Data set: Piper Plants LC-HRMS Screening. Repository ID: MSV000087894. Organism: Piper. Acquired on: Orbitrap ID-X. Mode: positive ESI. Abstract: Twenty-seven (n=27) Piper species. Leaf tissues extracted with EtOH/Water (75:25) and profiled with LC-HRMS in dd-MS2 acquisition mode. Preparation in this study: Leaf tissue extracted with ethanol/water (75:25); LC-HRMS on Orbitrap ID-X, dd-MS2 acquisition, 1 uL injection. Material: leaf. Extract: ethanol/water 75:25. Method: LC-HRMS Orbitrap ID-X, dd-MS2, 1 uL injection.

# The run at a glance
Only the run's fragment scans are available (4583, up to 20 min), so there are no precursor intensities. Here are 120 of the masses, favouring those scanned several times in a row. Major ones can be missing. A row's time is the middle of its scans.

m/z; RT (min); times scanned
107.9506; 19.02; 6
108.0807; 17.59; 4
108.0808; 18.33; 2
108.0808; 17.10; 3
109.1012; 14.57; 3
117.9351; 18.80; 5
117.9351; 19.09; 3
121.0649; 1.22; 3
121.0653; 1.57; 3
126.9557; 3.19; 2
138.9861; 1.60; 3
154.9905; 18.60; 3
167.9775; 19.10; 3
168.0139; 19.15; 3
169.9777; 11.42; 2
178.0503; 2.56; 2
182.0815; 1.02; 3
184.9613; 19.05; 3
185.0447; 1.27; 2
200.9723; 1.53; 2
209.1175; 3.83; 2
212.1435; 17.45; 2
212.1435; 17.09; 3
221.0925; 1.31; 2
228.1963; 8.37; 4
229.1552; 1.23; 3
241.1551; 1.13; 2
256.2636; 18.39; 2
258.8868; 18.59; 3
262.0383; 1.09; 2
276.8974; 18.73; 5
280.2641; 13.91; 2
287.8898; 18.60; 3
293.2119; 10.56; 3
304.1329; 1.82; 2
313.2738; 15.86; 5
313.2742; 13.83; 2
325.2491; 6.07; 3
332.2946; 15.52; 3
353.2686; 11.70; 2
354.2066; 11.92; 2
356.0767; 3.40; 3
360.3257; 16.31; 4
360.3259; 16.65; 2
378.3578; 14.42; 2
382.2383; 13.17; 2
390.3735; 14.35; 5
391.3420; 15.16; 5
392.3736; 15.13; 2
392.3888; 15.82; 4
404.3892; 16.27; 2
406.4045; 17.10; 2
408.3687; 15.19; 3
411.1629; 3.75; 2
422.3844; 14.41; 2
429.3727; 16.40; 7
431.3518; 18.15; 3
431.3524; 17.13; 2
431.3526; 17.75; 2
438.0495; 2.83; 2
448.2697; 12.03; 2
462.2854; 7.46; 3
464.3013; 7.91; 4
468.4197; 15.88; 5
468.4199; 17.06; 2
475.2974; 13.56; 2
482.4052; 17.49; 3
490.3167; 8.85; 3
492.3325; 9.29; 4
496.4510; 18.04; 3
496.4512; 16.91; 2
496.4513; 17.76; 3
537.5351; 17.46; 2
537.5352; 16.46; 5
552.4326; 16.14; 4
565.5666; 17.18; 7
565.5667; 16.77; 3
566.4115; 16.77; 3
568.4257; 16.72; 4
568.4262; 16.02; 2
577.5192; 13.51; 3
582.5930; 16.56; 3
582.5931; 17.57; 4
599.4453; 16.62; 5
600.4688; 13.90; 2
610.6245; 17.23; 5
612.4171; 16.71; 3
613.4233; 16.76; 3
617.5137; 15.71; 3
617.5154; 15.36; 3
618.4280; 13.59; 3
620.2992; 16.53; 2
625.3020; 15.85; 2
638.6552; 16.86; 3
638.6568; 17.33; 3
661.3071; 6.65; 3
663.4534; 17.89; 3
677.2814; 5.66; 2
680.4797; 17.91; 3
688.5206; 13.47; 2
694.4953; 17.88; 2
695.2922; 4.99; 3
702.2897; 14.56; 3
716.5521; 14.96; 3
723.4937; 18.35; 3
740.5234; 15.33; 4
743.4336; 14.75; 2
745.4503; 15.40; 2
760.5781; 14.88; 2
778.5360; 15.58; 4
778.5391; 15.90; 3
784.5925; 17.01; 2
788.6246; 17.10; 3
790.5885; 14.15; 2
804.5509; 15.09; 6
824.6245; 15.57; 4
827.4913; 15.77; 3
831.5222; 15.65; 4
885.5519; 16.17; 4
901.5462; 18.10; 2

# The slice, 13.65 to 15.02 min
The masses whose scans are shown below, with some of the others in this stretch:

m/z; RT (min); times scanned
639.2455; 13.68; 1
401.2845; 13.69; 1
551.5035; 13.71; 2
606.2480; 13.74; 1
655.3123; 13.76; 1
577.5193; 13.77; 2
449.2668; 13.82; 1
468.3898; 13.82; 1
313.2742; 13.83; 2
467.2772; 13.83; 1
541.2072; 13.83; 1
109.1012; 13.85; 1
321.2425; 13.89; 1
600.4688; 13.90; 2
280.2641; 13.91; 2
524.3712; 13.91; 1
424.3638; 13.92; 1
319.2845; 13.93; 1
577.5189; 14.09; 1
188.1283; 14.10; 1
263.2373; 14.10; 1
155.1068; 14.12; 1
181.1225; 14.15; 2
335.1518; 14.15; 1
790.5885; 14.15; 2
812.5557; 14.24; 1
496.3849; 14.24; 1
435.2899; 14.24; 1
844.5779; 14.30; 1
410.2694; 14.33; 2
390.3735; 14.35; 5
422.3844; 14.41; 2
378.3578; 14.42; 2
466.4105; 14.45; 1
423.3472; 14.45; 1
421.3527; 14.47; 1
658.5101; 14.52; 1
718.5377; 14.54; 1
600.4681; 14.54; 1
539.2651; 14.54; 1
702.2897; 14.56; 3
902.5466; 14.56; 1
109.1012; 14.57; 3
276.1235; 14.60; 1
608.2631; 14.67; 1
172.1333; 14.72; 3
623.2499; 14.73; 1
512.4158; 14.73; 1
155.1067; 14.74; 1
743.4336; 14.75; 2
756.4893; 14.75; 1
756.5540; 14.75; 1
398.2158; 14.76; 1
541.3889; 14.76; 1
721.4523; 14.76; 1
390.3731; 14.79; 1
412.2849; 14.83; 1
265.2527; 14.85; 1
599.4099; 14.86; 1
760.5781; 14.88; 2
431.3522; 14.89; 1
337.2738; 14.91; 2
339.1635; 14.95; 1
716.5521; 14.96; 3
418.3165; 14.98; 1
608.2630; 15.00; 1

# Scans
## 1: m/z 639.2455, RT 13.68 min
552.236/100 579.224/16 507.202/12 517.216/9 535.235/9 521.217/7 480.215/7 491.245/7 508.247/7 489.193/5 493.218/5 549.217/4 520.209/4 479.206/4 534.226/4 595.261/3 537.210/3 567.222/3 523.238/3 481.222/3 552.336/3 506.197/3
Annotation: Tentative composition C35H35N4O8+.
Peak formulas, by exact mass:
- 489.193 C30H25N4O3+
- 491.245 C31H31N4O2+
- 507.202 C30H27N4O4+
- 508.247 C33H34NO4+
- 535.235 C32H31N4O4+
- 552.236 C34H34NO6+
- 579.224 C33H31N4O6+

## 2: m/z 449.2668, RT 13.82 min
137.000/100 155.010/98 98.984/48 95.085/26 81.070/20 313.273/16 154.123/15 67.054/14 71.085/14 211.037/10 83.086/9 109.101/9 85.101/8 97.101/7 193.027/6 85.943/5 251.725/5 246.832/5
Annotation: Tentative composition C27H38NaO4+. Another ion of the same compound would help confirm this.
Peak formulas, by exact mass:
- 67.054 C5H7+
- 71.085 C5H11+
- 81.070 C6H9+
- 83.086 C6H11+
- 85.101 C6H13+
- 95.085 C7H11+
- 97.101 C7H13+
- 109.101 C8H13+
- 193.027 C11H6NaO2+
- 211.037 C11H8NaO3+

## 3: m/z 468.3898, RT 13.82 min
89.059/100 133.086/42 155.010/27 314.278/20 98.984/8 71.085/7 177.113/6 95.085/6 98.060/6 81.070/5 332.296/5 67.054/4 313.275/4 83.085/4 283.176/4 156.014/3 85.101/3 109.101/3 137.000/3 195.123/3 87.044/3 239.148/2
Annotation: Ion C24H54NO7+, likely [M+NH4]+ of C24H50O7; structure open.
Chance of each structure for C24H50O7 [M+NH4]+:
- Hexaethylene glycol monododecyl ether, CCCCCCCCCCCCOCCOCCOCCOCCOCCOCCO, p=0.46
- something else, p=0.54
Peak formulas, by exact mass:
- 71.085 C5H11+
- 81.070 C6H9+
- 95.085 C7H11+

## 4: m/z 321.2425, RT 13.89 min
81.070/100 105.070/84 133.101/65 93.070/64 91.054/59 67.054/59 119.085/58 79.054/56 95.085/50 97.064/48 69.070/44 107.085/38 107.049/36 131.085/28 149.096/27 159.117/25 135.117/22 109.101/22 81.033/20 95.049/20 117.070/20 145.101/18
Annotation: Ion C20H33O3+, likely [M+H]+ of C20H32O3; structure open.
Peak formulas, by exact mass:
- 67.054 C5H7+
- 69.070 C5H9+
- 79.054 C6H7+
- 81.033 C5H5O+
- 81.070 C6H9+
- 91.054 C7H7+
- 93.070 C7H9+
- 95.049 C6H7O+
- 95.085 C7H11+
- 97.064 C6H9O+
- 105.070 C8H9+
- 107.049 C7H7O+
- 107.085 C8H11+
- 109.101 C8H13+
- 117.070 C9H9+
- 119.085 C9H11+
- 131.085 C10H11+
- 133.101 C10H13+
- 135.117 C10H15+
- 145.101 C11H13+
- 149.096 C10H13O+
- 159.117 C12H15+

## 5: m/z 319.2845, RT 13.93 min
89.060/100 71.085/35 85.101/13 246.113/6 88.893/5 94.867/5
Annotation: Likely Triethylene Glycol Monododecyl Ether, CCCCCCCCCCCCOCCOCCOCCO or a close isomer (C18H38O4, [M+H]+).
Peak formulas, by exact mass:
- 71.085 C5H11+
- 85.101 C6H13+

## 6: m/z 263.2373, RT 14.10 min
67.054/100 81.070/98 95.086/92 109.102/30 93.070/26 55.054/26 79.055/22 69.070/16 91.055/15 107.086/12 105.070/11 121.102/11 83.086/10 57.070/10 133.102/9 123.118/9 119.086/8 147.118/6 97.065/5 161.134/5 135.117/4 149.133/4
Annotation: Composition C18H31O+; not identified further. Class: Fatty Acyls.
Peak formulas, by exact mass:
- 55.054 C4H7+
- 57.070 C4H9+
- 67.054 C5H7+
- 69.070 C5H9+
- 79.055 C6H7+
- 81.070 C6H9+
- 83.086 C6H11+
- 91.055 C7H7+
- 93.070 C7H9+
- 95.086 C7H11+
- 97.065 C6H9O+
- 105.070 C8H9+
- 107.086 C8H11+
- 109.102 C8H13+
- 119.086 C9H11+
- 121.102 C9H13+
- 123.118 C9H15+
- 135.117 C10H15+
- 147.118 C11H15+

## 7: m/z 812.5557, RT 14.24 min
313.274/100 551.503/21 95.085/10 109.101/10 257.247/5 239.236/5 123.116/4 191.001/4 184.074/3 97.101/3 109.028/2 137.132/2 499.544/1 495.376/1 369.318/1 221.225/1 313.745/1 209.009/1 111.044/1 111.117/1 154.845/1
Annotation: Fragments are those of a sulfoquinovosyldiacylglycerol. Mass fits SQDG 16:0_16:0, C41H78O12S, as [M+NH4]+.
Peak formulas, by exact mass:
- 95.085 C7H11+
- 109.101 C8H13+
- 239.236 C16H31O+
- 257.247 C16H33O2+
- 313.274 C19H37O3+
- 551.503 C35H67O4+

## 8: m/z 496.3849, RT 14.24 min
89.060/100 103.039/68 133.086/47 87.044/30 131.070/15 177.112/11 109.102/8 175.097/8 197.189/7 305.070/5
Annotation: Ion C25H54NO8+, likely [M+NH4]+ of C25H50O8; structure open.
Chance of each structure for C25H50O8 [M+NH4]+:
- CCCCCCCCCCCCCOCCOCCOCCOCCOCCOCC(=O)O, p=0.07
- CCCCCCCCCCCCCOC(=O)COCCOCCOCCOCCOCCO (in silico), p=0.03
- something else, p=0.90
Peak formulas, by exact mass:
- 87.044 C4H7O2+
- 89.060 C4H9O2+
- 103.039 C4H7O3+
- 109.102 C8H13+
- 131.070 C6H11O3+
- 133.086 C6H13O3+
- 175.097 C8H15O4+
- 177.112 C8H17O4+

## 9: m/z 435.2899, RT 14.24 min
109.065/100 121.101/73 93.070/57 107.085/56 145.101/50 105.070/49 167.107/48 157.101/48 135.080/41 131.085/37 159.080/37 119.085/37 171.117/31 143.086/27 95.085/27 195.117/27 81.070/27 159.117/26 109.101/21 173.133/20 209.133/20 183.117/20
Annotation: Composition C29H39O3+; not identified further.
Peak formulas, by exact mass:
- 81.070 C6H9+
- 93.070 C7H9+
- 95.085 C7H11+
- 105.070 C8H9+
- 107.085 C8H11+
- 109.065 C7H9O+
- 109.101 C8H13+
- 119.085 C9H11+
- 121.101 C9H13+
- 131.085 C10H11+
- 135.080 C9H11O+
- 143.086 C11H11+
- 145.101 C11H13+
- 157.101 C12H13+
- 159.080 C11H11O+
- 159.117 C12H15+
- 167.107 C10H15O2+
- 171.117 C13H15+
- 173.133 C13H17+
- 183.117 C14H15+
- 195.117 C15H15+
- 209.133 C16H17+

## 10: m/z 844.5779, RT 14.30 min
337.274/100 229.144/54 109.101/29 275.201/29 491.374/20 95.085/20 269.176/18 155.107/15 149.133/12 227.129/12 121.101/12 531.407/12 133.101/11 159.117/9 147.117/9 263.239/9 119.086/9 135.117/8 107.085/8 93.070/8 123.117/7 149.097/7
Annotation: Fragments with one fitting formula: 159.117 C12H15+, 155.107 C9H15O2+, 149.133 C11H17+, 149.097 C10H13O+, 147.117 C11H15+, 135.117 C10H15+, 133.101 C10H13+, 123.117 C9H15+, 121.101 C9H13+, 119.086 C9H11+, 109.101 C8H13+, 107.085 C8H11+, 95.085 C7H11+, 93.070 C7H9+.

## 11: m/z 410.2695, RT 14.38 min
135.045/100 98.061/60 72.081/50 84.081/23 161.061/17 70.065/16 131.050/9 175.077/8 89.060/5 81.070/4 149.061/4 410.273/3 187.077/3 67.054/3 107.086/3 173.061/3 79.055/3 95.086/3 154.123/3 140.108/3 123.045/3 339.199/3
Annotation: Ion C26H36NO3+, likely [M+H]+ of C26H35NO3; structure open.
Chance of each structure for C26H35NO3 [M+H]+:
- O=C(C=CC=CCCCCCCCCC=Cc1ccc2c(c1)OCO2)N1CCCC1 (in silico), p=0.21
- something else, p=0.79
Peak formulas, by exact mass:
- 70.065 C4H8N+
- 72.081 C4H10N+
- 81.070 C6H9+
- 84.081 C5H10N+
- 98.061 C5H8NO+
- 135.045 C8H7O2+
- 410.273 C26H36NO3+ precursor

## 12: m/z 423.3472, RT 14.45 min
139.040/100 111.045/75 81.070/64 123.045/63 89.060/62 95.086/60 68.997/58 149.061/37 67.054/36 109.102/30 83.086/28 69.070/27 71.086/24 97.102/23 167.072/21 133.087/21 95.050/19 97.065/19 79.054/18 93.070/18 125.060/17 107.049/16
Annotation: Tentative composition C26H47O4+.
Peak formulas, by exact mass:
- 67.054 C5H7+
- 68.997 C3HO2+
- 69.070 C5H9+
- 71.086 C5H11+
- 79.054 C6H7+
- 81.070 C6H9+
- 83.086 C6H11+
- 93.070 C7H9+
- 95.050 C6H7O+
- 95.086 C7H11+
- 97.065 C6H9O+
- 97.102 C7H13+
- 107.049 C7H7O+
- 109.102 C8H13+
- 111.045 C6H7O2+
- 123.045 C7H7O2+
- 125.060 C7H9O2+

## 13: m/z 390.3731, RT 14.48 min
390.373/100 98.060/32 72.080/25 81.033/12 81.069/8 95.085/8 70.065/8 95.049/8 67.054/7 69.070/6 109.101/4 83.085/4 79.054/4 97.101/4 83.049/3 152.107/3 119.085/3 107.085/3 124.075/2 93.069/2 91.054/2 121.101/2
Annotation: Ion C26H48NO+, likely [M+H]+ of C26H47NO; structure open.
Peak formulas, by exact mass:
- 67.054 C5H7+
- 69.070 C5H9+
- 70.065 C4H8N+
- 72.080 C4H10N+
- 79.054 C6H7+
- 81.033 C5H5O+
- 81.069 C6H9+
- 83.049 C5H7O+
- 83.085 C6H11+
- 91.054 C7H7+
- 93.069 C7H9+
- 95.049 C6H7O+
- 95.085 C7H11+
- 97.101 C7H13+
- 98.060 C5H8NO+
- 107.085 C8H11+
- 109.101 C8H13+
- 119.085 C9H11+
- 121.101 C9H13+
- 124.075 C7H10NO+
- 152.107 C9H14NO+
- 390.373 C26H48NO+ precursor

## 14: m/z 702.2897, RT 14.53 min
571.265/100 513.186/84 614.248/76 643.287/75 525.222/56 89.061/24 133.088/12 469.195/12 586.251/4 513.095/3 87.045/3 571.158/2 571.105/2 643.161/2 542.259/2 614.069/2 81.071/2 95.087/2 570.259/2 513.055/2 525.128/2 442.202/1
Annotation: Formula candidates: C32H49NO14P+, score 0.11.

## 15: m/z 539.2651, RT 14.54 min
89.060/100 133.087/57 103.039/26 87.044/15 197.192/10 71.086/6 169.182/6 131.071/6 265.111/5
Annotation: Fragments with one fitting formula: 131.071 C6H11O3+, 103.039 C4H7O3+, 89.060 C4H9O2+, 87.044 C4H7O2+, 71.086 C5H11+. Often a marker: 89.060 (polyethylene glycol unit); isomers are possible.

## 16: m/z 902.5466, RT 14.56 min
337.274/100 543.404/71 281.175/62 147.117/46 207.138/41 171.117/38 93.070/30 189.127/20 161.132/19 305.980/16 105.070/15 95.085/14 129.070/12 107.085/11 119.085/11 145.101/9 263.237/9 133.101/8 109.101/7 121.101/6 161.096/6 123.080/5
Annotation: Ion C46H80NO16+, likely [M+NH4]+ of C46H76O16; structure open.
Peak formulas, by exact mass:
- 93.070 C7H9+
- 95.085 C7H11+
- 105.070 C8H9+
- 107.085 C8H11+
- 109.101 C8H13+
- 119.085 C9H11+
- 121.101 C9H13+
- 123.080 C8H11O+
- 129.070 C10H9+
- 133.101 C10H13+
- 145.101 C11H13+
- 147.117 C11H15+
- 161.096 C11H13O+
- 161.132 C12H17+
- 171.117 C13H15+
- 189.127 C13H17O+
- 207.138 C13H19O2+
- 263.237 C18H31O+
- 281.175 C16H25O4+
- 337.274 C21H37O3+
- 543.404 C34H55O5+

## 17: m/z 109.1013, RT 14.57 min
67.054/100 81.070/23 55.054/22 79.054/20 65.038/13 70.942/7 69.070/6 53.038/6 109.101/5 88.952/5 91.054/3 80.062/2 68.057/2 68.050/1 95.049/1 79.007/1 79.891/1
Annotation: Composition C8H13+; not identified further.
Peak formulas, by exact mass:
- 53.038 C4H5+
- 55.054 C4H7+
- 65.038 C5H5+
- 67.054 C5H7+
- 69.070 C5H9+
- 79.054 C6H7+
- 81.070 C6H9+
- 109.101 C8H13+ precursor

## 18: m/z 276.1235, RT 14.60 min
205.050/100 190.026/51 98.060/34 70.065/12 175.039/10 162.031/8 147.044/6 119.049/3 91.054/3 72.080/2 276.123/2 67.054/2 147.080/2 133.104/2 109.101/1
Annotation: Ion C15H18NO4+, likely [M+H]+ of C15H17NO4; structure open.
Chance of each structure for C15H17NO4 [M+H]+:
- COc1cc2c(cc1C=CC(=O)N1CCCC1)OCO2, p=0.49
- COc1cc(C=CC(=O)N2CCCC2)cc2c1OCO2, p=0.05
- something else, p=0.46
Peak formulas, by exact mass:
- 70.065 C4H8N+
- 98.060 C5H8NO+
- 147.044 C9H7O2+
- 175.039 C10H7O3+
- 190.026 C10H6O4+•
- 205.050 C11H9O4+
- 276.123 C15H18NO4+ precursor

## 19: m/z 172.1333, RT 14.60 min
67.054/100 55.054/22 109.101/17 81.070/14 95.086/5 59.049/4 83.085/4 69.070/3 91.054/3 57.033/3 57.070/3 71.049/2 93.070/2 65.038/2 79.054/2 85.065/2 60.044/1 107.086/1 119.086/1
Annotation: Composition C9H18NO2+; not identified further.
Peak formulas, by exact mass:
- 55.054 C4H7+
- 59.049 C3H7O+
- 67.054 C5H7+
- 81.070 C6H9+
- 95.086 C7H11+
- 109.101 C8H13+

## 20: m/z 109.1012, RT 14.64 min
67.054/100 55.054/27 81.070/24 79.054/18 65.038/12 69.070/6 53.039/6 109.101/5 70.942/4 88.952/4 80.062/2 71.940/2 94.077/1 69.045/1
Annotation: Composition C8H13+; not identified further.
Peak formulas, by exact mass:
- 53.039 C4H5+
- 55.054 C4H7+
- 65.038 C5H5+
- 67.054 C5H7+
- 69.070 C5H9+
- 79.054 C6H7+
- 81.070 C6H9+
- 109.101 C8H13+ precursor

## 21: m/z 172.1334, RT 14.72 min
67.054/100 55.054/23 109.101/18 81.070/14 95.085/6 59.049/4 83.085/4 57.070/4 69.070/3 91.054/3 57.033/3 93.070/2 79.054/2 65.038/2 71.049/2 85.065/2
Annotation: Composition C9H18NO2+; not identified further.
Peak formulas, by exact mass:
- 55.054 C4H7+
- 67.054 C5H7+
- 81.070 C6H9+
- 95.085 C7H11+
- 109.101 C8H13+

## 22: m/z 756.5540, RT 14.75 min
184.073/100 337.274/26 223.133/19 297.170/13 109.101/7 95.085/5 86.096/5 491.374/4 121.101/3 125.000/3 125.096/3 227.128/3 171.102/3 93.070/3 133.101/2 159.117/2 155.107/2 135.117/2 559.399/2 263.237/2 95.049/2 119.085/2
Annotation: Lipid: PC 34:3 (C42H78NO8P, [M+H]+). Sum composition; the individual chains are not resolved.
Peak formulas, by exact mass:
- 86.096 C5H12N+
- 95.085 C7H11+
- 109.101 C8H13+
- 184.073 C5H15NO4P+
- 223.133 C13H19O3+
- 297.170 C16H25O5+
- 337.274 C21H37O3+
- 491.374 C30H51O5+

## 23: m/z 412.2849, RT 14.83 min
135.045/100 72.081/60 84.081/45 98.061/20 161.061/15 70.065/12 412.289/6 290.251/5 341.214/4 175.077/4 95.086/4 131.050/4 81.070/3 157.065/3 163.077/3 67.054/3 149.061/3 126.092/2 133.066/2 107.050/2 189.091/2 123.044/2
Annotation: Ion C26H38NO3+, likely [M+H]+ of C26H37NO3; structure open.
Chance of each structure for C26H37NO3 [M+H]+:
- O=C(C=CC=CCCCCCCCCCCc1ccc2c(c1)OCO2)N1CCCC1 (in silico), p=0.18
- something else, p=0.82
Peak formulas, by exact mass:
- 70.065 C4H8N+
- 72.081 C4H10N+
- 84.081 C5H10N+
- 98.061 C5H8NO+
- 135.045 C8H7O2+

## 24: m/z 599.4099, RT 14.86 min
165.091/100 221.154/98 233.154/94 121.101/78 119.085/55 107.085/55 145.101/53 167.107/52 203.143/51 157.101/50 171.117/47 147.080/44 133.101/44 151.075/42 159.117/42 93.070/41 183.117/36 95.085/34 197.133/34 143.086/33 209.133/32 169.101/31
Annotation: Tentative composition C40H55O4+.
Peak formulas, by exact mass:
- 93.070 C7H9+
- 95.085 C7H11+
- 107.085 C8H11+
- 119.085 C9H11+
- 121.101 C9H13+
- 133.101 C10H13+
- 143.086 C11H11+
- 145.101 C11H13+
- 147.080 C10H11O+
- 151.075 C9H11O2+
- 157.101 C12H13+
- 159.117 C12H15+
- 165.091 C10H13O2+
- 167.107 C10H15O2+
- 169.101 C13H13+
- 171.117 C13H15+
- 183.117 C14H15+
- 197.133 C15H17+
- 203.143 C14H19O+
- 209.133 C16H17+
- 221.154 C14H21O2+
- 233.154 C15H21O2+

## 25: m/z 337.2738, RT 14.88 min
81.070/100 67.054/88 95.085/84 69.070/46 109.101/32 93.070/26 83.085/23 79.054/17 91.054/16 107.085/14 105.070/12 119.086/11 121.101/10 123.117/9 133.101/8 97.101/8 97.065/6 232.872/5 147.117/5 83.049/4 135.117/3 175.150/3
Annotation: Composition C21H37O3+; not identified further.
Peak formulas, by exact mass:
- 67.054 C5H7+
- 69.070 C5H9+
- 79.054 C6H7+
- 81.070 C6H9+
- 83.085 C6H11+
- 91.054 C7H7+
- 93.070 C7H9+
- 95.085 C7H11+
- 97.065 C6H9O+
- 97.101 C7H13+
- 105.070 C8H9+
- 107.085 C8H11+
- 109.101 C8H13+
- 119.086 C9H11+
- 121.101 C9H13+
- 123.117 C9H15+
- 133.101 C10H13+
- 147.117 C11H15+

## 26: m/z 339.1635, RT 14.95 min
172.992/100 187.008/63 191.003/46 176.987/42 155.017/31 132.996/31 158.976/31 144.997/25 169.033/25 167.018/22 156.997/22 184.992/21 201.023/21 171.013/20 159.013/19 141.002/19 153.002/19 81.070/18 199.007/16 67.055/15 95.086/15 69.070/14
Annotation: Fragments with one fitting formula: 95.086 C7H11+, 81.070 C6H9+, 69.070 C5H9+, 67.055 C5H7+.

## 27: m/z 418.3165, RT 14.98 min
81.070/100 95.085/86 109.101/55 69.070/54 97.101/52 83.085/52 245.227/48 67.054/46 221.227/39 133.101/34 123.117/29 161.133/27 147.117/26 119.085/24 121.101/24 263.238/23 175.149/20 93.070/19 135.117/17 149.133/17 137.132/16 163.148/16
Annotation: Formula candidates: C22H44NO6+, score 0.73. Under C22H44NO6+: assigned product ions: 221.227 C16H29+, 175.149 C13H19+, 163.148 C12H19+, 161.133 C12H17+, 149.133 C11H17+, 147.117 C11H15+, 137.132 C10H17+, 135.117 C10H15+, 133.101 C10H13+, 123.117 C9H15+, 121.101 C9H13+, 119.085 C9H11+, 109.101 C8H13+, 97.101 C7H13+, 95.085 C7H11+, 93.070 C7H9+, 83.085 C6H11+, 81.070 C6H9+, 69.070 C5H9+, 67.054 C5H7+.

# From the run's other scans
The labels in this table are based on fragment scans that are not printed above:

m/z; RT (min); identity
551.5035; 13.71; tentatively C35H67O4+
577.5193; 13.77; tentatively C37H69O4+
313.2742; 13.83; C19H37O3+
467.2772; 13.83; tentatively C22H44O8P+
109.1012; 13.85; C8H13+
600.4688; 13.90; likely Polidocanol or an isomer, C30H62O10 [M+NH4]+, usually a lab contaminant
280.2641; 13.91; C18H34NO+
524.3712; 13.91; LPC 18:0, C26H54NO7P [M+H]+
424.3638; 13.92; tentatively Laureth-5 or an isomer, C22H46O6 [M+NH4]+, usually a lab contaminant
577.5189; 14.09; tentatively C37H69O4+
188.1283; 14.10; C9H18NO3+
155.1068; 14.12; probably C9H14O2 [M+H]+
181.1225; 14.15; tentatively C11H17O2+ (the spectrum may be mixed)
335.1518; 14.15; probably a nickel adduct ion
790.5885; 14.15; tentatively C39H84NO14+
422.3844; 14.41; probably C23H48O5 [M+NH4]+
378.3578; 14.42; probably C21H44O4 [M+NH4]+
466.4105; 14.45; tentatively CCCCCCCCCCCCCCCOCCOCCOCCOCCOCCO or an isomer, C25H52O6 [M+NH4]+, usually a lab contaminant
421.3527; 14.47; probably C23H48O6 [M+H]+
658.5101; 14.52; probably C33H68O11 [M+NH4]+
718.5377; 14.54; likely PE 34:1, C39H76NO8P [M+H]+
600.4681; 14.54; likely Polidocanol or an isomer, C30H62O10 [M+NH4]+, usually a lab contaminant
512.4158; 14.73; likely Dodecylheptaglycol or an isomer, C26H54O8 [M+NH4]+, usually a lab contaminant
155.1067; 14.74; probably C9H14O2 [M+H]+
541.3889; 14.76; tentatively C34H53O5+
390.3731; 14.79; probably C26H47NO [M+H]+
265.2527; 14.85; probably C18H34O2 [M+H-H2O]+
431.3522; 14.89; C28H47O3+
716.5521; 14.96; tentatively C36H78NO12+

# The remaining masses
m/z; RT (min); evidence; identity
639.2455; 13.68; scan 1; tentatively C35H35N4O8+
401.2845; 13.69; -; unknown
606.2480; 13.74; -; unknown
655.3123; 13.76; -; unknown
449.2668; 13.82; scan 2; tentatively C27H38NaO4+
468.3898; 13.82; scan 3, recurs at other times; probably C24H50O7 [M+NH4]+ (perhaps background, or a peak's tail)
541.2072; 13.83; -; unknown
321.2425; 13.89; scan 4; probably C20H32O3 [M+H]+
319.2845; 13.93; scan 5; likely Triethylene Glycol Monododecyl Ether or an isomer, C18H38O4 [M+H]+, usually a lab contaminant
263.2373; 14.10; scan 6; C18H31O+
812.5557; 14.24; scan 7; SQDG 16:0_16:0, C41H78O12S [M+NH4]+
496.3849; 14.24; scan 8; probably C25H50O8 [M+NH4]+
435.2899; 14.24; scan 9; C29H39O3+
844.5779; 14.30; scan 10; unknown
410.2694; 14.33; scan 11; probably C26H35NO3 [M+H]+
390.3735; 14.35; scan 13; probably C26H47NO [M+H]+
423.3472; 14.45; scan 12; tentatively C26H47O4+
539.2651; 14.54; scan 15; unknown
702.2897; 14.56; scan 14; unknown
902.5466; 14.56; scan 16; probably C46H76O16 [M+NH4]+
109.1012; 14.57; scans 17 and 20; C8H13+
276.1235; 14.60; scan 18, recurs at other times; probably C15H17NO4 [M+H]+ (perhaps background, or a peak's tail)
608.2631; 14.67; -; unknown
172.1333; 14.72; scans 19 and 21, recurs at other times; C9H18NO2+ (perhaps background, or a peak's tail)
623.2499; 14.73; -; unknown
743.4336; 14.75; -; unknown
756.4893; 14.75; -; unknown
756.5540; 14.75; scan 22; PC 34:3, C42H78NO8P [M+H]+
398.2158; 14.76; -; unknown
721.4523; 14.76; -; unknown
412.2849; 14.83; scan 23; probably C26H37NO3 [M+H]+
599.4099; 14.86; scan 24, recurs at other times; tentatively C40H55O4+ (perhaps background, or a peak's tail)
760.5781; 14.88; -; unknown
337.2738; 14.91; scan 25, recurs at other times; C21H37O3+ (perhaps background, or a peak's tail)
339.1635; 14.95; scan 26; unknown
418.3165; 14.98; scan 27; unknown
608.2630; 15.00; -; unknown